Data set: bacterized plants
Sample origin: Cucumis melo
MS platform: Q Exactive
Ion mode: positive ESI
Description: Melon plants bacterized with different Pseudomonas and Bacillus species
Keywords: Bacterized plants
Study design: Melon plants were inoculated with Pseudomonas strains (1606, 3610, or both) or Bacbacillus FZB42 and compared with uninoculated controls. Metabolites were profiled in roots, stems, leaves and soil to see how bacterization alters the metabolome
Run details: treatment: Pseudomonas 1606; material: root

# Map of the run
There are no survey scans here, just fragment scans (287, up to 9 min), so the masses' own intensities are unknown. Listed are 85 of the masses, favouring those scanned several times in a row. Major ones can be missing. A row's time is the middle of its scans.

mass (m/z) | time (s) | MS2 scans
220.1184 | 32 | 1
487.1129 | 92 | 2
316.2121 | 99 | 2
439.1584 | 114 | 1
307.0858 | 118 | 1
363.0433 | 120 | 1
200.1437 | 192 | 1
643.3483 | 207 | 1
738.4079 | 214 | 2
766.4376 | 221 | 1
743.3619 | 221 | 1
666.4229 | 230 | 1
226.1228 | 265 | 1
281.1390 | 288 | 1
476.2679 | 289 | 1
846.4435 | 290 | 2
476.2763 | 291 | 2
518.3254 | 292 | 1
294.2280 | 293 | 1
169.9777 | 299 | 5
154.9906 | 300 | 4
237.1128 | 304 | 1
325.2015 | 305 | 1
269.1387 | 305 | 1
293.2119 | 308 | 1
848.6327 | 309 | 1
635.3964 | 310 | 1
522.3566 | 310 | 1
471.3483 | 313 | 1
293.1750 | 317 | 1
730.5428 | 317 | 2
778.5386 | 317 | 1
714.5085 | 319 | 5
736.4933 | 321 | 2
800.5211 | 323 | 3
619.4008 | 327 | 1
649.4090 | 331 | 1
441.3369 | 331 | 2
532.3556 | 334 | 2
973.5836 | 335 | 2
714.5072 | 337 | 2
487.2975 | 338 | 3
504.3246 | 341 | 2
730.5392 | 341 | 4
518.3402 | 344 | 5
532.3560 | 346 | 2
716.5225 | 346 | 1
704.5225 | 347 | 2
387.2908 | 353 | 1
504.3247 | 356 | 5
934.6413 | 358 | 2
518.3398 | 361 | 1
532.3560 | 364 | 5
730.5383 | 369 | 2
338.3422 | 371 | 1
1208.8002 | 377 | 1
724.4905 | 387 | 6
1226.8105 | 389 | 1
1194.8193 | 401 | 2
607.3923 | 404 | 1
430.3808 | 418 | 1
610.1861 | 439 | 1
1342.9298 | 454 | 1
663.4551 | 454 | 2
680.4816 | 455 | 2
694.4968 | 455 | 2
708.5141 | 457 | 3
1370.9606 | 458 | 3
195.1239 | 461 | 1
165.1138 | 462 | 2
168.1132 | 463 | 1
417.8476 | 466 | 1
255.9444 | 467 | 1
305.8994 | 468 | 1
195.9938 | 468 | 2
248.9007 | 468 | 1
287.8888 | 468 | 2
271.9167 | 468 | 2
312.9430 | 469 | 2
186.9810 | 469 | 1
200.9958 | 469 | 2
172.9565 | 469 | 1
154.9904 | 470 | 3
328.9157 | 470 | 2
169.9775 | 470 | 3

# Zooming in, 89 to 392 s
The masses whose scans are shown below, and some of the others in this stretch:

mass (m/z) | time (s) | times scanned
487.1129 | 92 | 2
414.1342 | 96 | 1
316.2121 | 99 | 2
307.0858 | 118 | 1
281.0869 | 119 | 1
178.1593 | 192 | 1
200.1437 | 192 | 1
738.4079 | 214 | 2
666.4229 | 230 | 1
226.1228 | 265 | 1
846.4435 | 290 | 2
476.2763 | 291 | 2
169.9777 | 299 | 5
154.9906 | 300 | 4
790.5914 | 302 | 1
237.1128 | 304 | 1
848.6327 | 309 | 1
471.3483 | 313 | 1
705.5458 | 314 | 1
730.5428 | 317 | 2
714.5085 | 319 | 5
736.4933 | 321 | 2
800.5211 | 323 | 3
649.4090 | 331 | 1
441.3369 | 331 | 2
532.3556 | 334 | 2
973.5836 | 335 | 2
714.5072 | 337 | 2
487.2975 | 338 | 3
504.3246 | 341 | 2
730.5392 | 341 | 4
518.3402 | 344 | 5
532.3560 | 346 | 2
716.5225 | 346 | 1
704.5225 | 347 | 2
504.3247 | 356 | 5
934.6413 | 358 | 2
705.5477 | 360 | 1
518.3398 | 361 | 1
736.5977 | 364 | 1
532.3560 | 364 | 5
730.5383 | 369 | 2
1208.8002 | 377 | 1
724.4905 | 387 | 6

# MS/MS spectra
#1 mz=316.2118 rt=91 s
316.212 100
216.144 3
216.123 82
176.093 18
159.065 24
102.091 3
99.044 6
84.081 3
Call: Tentatively COC(=O)CCC(=O)OCCN1C(C)(C)CC(O)CC1(C)C (C16H29NO5, [M+H]+).
Candidates for C16H29NO5 [M+H]+, with the chance of each: COC(=O)CCC(=O)OCCN1C(C)(C)CC(O)CC1(C)C (0.65); C=C(CC(=O)OC)OOCCN1C(C)(C)CC(O)CC1(C)C (0.06); COC(=O)CCC(=O)OCCN1C(C)(C)CCC(O)C1(C)C (0.03); something else (0.26)
Peak assignments: 99.044 C5H7O2+; 159.065 C7H11O4+; 176.093 C7H14NO4+; 216.123 C10H18NO4+; 316.212 C16H30NO5+ precursor

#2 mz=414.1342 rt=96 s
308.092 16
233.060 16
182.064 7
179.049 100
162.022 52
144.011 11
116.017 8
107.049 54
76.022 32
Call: [M+H]+ of C17H23N3O7S; a weak lead is S-(4-Hydroxybenzyl)glutathione, NC(CCC(=O)NC(CSCc1ccc(O)cc1)C(=O)NCC(=O)O)C(=O)O or something close to it. Likely class: Carboxylic acids and derivatives.
Candidates for C17H23N3O7S [M+H]+, with the chance of each: S-(4-Hydroxybenzyl)glutathione, NC(CCC(=O)NC(CSCc1ccc(O)cc1)C(=O)NCC(=O)O)C(=O)O (0.17); NC(CCC(=O)NC(CSCc1ccccc1O)C(=O)NCC(=O)O)C(=O)O (0.03); something else (0.80)
Peak assignments: 76.022 C2H6NS+; 107.049 C7H7O+; 116.017 C4H6NOS+; 144.011 C5H6NO2S+; 162.022 C5H8NO3S+; 182.064 C9H12NOS+; 308.092 C10H18N3O6S+

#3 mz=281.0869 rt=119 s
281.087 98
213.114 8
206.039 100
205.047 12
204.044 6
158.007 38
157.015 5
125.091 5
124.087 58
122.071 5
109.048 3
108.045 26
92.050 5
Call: By mass alone: 124.087 C6H10N3+, 108.045 C6H6NO+. Formula: undetermined. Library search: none.

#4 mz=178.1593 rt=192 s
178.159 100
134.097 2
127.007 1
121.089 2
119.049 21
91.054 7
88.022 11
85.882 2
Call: Tentative composition C12H20N+.

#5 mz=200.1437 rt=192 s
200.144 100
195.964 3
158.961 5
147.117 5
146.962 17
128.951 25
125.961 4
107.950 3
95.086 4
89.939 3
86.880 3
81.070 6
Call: Likely inorganic or metal-containing ion.

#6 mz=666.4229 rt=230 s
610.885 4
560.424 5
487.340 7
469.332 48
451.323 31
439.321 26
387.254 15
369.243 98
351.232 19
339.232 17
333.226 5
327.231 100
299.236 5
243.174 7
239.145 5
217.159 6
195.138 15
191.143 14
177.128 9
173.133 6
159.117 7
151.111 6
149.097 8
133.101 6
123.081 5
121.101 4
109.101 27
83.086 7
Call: Ion C36H60NO10+, likely [M+NH4]+ of C36H56O10; structure open.
Peak assignments: 83.086 C6H11+; 109.101 C8H13+; 121.101 C9H13+; 123.081 C8H11O+; 133.101 C10H13+; 149.097 C10H13O+; 151.111 C10H15O+; 159.117 C12H15+; 173.133 C13H17+; 177.128 C12H17O+; 191.143 C13H19O+; 195.138 C12H19O2+; 217.159 C15H21O+; 243.174 C17H23O+; 299.236 C21H31O+; 327.231 C22H31O2+; 339.232 C23H31O2+; 351.232 C24H31O2+; 369.243 C24H33O3+; 387.254 C24H35O4+; 439.321 C29H43O3+; 469.332 C30H45O4+

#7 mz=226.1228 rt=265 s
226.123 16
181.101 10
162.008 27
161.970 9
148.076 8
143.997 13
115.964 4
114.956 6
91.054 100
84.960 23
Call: Tentative composition C15H16NO+.
Peak assignments: 91.054 C7H7+; 148.076 C9H10NO+; 181.101 C14H13+; 226.123 C15H16NO+ precursor

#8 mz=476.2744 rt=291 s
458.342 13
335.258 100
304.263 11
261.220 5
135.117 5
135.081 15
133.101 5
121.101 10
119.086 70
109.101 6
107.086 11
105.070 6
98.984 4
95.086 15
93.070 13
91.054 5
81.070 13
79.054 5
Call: By mass alone: 135.081 C9H11O+, 121.101 C9H13+, 119.086 C9H11+, 109.101 C8H13+, 107.086 C8H11+, 105.070 C8H9+, 95.086 C7H11+, 93.070 C7H9+, 81.070 C6H9+, 79.054 C6H7+. Ranked ion formulas (unconfirmed): C21H44NNaO7P+ 0.24; C23H39N3NaO6+ 0.16. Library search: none.

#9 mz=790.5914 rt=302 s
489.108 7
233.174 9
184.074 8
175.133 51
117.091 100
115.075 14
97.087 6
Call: Likely CC(O)COC(C)COC(C)COC(C)COC(C)COC(C)COC(C)COC(C)COC(C)COC(C)COC(C)COC(C)COC(C)CO (C39H80O14, [M+NH4]+). Likely class: Organooxygen compounds.
Candidates for C39H80O14 [M+NH4]+, with the chance of each: CC(O)COC(C)COC(C)COC(C)COC(C)COC(C)COC(C)COC(C)COC(C)COC(C)COC(C)COC(C)COC(C)CO (0.74); something else (0.26)
Peak assignments: 115.075 C6H11O2+; 117.091 C6H13O2+; 175.133 C9H19O3+; 233.174 C12H25O4+

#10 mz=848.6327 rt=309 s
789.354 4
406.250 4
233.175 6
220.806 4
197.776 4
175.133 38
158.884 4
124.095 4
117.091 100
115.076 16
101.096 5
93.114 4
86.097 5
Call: Likely CC(O)COC(C)COC(C)COC(C)COC(C)COC(C)COC(C)COC(C)COC(C)COC(C)COC(C)COC(C)COC(C)COC(C)CO (C42H86O15, [M+NH4]+). Likely class: Organooxygen compounds.
Candidates for C42H86O15 [M+NH4]+, with the chance of each: CC(O)COC(C)COC(C)COC(C)COC(C)COC(C)COC(C)COC(C)COC(C)COC(C)COC(C)COC(C)COC(C)COC(C)CO (0.76); something else (0.24)
Peak assignments: 101.096 C6H13O+; 115.076 C6H11O2+; 117.091 C6H13O2+; 175.133 C9H19O3+; 233.175 C12H25O4+

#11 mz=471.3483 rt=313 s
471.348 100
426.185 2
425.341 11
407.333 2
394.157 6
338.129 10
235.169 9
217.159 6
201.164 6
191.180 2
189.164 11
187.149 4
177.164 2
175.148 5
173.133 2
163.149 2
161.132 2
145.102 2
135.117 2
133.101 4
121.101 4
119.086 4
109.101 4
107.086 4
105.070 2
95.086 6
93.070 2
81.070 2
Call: Likely enoxolone, CC1(C(=O)O)CCC2(C)CCC3(C)C(=CC(=O)C4C5(C)CCC(O)C(C)(C)C5CCC43C)C2C1 (C30H46O4, [M+H]+). Likely class: Prenol lipids.
Candidates for C30H46O4 [M+H]+, with the chance of each: enoxolone, CC1(C(=O)O)CCC2(C)CCC3(C)C(=CC(=O)C4C5(C)CCC(O)C(C)(C)C5CCC43C)C2C1 (0.85); something else (0.15)
Peak assignments: 81.070 C6H9+; 93.070 C7H9+; 95.086 C7H11+; 105.070 C8H9+; 107.086 C8H11+; 109.101 C8H13+; 119.086 C9H11+; 121.101 C9H13+; 133.101 C10H13+; 135.117 C10H15+; 145.102 C11H13+; 161.132 C12H17+; 163.149 C12H19+; 173.133 C13H17+; 175.148 C13H19+; 177.164 C13H21+; 187.149 C14H19+; 189.164 C14H21+; 191.180 C14H23+; 201.164 C15H21+; 217.159 C15H21O+; 235.169 C15H23O2+; 425.341 C29H45O2+; 471.348 C30H47O4+ precursor

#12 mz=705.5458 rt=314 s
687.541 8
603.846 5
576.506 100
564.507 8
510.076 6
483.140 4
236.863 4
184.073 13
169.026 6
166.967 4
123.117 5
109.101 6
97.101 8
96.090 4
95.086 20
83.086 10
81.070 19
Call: By mass alone: 109.101 C8H13+, 97.101 C7H13+, 95.086 C7H11+, 83.086 C6H11+, 81.070 C6H9+. Formula: undetermined. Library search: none.

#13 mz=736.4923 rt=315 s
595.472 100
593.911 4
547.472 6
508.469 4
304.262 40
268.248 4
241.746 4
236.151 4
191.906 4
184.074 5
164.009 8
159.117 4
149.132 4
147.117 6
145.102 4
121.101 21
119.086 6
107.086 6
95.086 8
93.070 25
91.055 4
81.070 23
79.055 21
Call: Composition C41H71NO8P+; not identified further. Likely class: Glycerophospholipids.
Peak assignments: 79.055 C6H7+; 81.070 C6H9+; 91.055 C7H7+; 93.070 C7H9+; 95.086 C7H11+; 107.086 C8H11+; 119.086 C9H11+; 121.101 C9H13+; 147.117 C11H15+; 149.132 C11H17+; 159.117 C12H15+; 184.074 C5H15NO4P+; 547.472 C35H63O4+

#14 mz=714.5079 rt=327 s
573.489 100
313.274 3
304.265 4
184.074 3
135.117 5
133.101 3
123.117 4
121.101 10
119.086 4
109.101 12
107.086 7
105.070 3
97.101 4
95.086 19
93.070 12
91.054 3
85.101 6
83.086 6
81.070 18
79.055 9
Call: [M+H]+ of PE 34:3, C39H72NO8P (rule-based lipid annotation). Sum composition; the individual chains are not resolved.
Peak assignments: 79.055 C6H7+; 81.070 C6H9+; 83.086 C6H11+; 85.101 C6H13+; 93.070 C7H9+; 95.086 C7H11+; 107.086 C8H11+; 109.101 C8H13+; 121.101 C9H13+; 135.117 C10H15+; 573.489 C37H65O4+

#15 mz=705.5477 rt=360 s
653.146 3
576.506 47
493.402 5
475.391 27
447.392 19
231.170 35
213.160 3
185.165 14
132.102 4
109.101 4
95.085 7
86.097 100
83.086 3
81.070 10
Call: Precursor loses C5H7NO3 to 576.506. By mass alone: 95.085 C7H11+, 86.097 C5H12N+, 81.070 C6H9+. Often a marker: 86.097 (leucine or isoleucine immonium); isomers are possible. Formula: undetermined. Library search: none.

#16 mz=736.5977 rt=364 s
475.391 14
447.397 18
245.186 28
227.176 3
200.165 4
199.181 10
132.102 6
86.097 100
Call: By mass alone: 132.102 C6H14NO2+, 86.097 C5H12N+. Often a marker: 86.097 (leucine or isoleucine immonium); isomers are possible. Formula: undetermined. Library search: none.

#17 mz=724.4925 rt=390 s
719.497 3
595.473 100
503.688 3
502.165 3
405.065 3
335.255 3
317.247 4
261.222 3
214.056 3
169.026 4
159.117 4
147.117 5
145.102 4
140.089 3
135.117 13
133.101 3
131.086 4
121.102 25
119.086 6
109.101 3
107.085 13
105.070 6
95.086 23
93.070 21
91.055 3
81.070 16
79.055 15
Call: Tentative composition C38H72NNaO8P+. This ion alone may not settle the call.
Peak assignments: 79.055 C6H7+; 81.070 C6H9+; 93.070 C7H9+; 95.086 C7H11+; 105.070 C8H9+; 107.085 C8H11+; 119.086 C9H11+; 121.102 C9H13+; 131.086 C10H11+; 135.117 C10H15+; 147.117 C11H15+

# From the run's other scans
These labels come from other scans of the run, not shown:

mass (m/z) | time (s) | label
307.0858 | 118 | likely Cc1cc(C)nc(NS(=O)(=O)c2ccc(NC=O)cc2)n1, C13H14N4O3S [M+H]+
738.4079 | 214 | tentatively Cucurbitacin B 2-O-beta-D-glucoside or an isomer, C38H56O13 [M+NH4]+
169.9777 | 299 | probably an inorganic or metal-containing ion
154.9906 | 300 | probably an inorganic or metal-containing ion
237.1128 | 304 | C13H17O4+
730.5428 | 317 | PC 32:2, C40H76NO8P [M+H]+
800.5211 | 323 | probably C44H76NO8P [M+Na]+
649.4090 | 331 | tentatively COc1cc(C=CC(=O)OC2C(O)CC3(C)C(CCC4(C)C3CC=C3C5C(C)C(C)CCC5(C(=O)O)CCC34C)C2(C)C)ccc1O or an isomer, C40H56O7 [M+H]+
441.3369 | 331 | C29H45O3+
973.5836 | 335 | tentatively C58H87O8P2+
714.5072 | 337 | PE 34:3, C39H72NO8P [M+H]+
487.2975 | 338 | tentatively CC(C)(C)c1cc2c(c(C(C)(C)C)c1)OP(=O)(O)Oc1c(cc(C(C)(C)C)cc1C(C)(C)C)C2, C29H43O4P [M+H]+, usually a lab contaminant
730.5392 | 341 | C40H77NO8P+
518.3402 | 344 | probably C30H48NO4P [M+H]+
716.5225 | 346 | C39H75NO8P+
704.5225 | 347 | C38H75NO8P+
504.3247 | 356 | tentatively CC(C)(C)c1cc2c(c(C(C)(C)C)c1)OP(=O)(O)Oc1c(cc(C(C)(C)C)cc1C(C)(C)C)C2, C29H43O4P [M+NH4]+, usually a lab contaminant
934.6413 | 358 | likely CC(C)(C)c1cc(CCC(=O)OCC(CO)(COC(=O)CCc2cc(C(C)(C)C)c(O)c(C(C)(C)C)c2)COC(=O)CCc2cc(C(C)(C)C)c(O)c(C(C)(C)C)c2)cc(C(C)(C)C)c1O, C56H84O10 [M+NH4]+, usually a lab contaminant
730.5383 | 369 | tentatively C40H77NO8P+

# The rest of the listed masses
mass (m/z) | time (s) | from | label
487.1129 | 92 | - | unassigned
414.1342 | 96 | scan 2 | tentatively S-(4-Hydroxybenzyl)glutathione or an isomer, C17H23N3O7S [M+H]+
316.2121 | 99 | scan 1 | tentatively COC(=O)CCC(=O)OCCN1C(C)(C)CC(O)CC1(C)C, C16H29NO5 [M+H]+, usually a lab contaminant
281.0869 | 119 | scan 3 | unassigned
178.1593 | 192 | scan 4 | tentatively C12H20N+
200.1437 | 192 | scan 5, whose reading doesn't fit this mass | unassigned
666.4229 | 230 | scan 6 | probably C36H56O10 [M+NH4]+
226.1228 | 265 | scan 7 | tentatively C15H16NO+
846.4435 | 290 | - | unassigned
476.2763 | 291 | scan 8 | unassigned
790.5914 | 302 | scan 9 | likely CC(O)COC(C)COC(C)COC(C)COC(C)COC(C)COC(C)COC(C)COC(C)COC(C)COC(C)COC(C)COC(C)CO, C39H80O14 [M+NH4]+, usually a lab contaminant
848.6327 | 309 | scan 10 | likely CC(O)COC(C)COC(C)COC(C)COC(C)COC(C)COC(C)COC(C)COC(C)COC(C)COC(C)COC(C)COC(C)COC(C)CO, C42H86O15 [M+NH4]+, usually a lab contaminant
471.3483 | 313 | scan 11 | likely enoxolone, C30H46O4 [M+H]+
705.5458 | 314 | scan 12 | unassigned
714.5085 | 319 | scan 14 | PE 34:3, C39H72NO8P [M+H]+
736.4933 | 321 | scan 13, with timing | C41H71NO8P+, though it may just be [M+Na]+ of the molecule that gives 714.5085 (PE 34:3)
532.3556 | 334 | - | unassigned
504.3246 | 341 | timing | probably [M+NH4]+ of the molecule that gives 487.2975 (C29H43O4P), usually a lab contaminant
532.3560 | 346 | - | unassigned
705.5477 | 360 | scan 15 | unassigned
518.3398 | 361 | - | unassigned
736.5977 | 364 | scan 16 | unassigned
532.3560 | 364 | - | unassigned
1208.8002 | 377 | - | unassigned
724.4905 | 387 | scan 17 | tentatively C38H72NNaO8P+

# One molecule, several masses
- At 338 s, 2 masses probably come from one molecule, tentatively CC(C)(C)c1cc2c(c(C(C)(C)C)c1)OP(=O)(O)Oc1c(cc(C(C)(C)C)cc1C(C)(C)C)C2 (C29H43O4P), usually a lab contaminant: 487.2975 [M+H]+ and 504.3246 [M+NH4]+.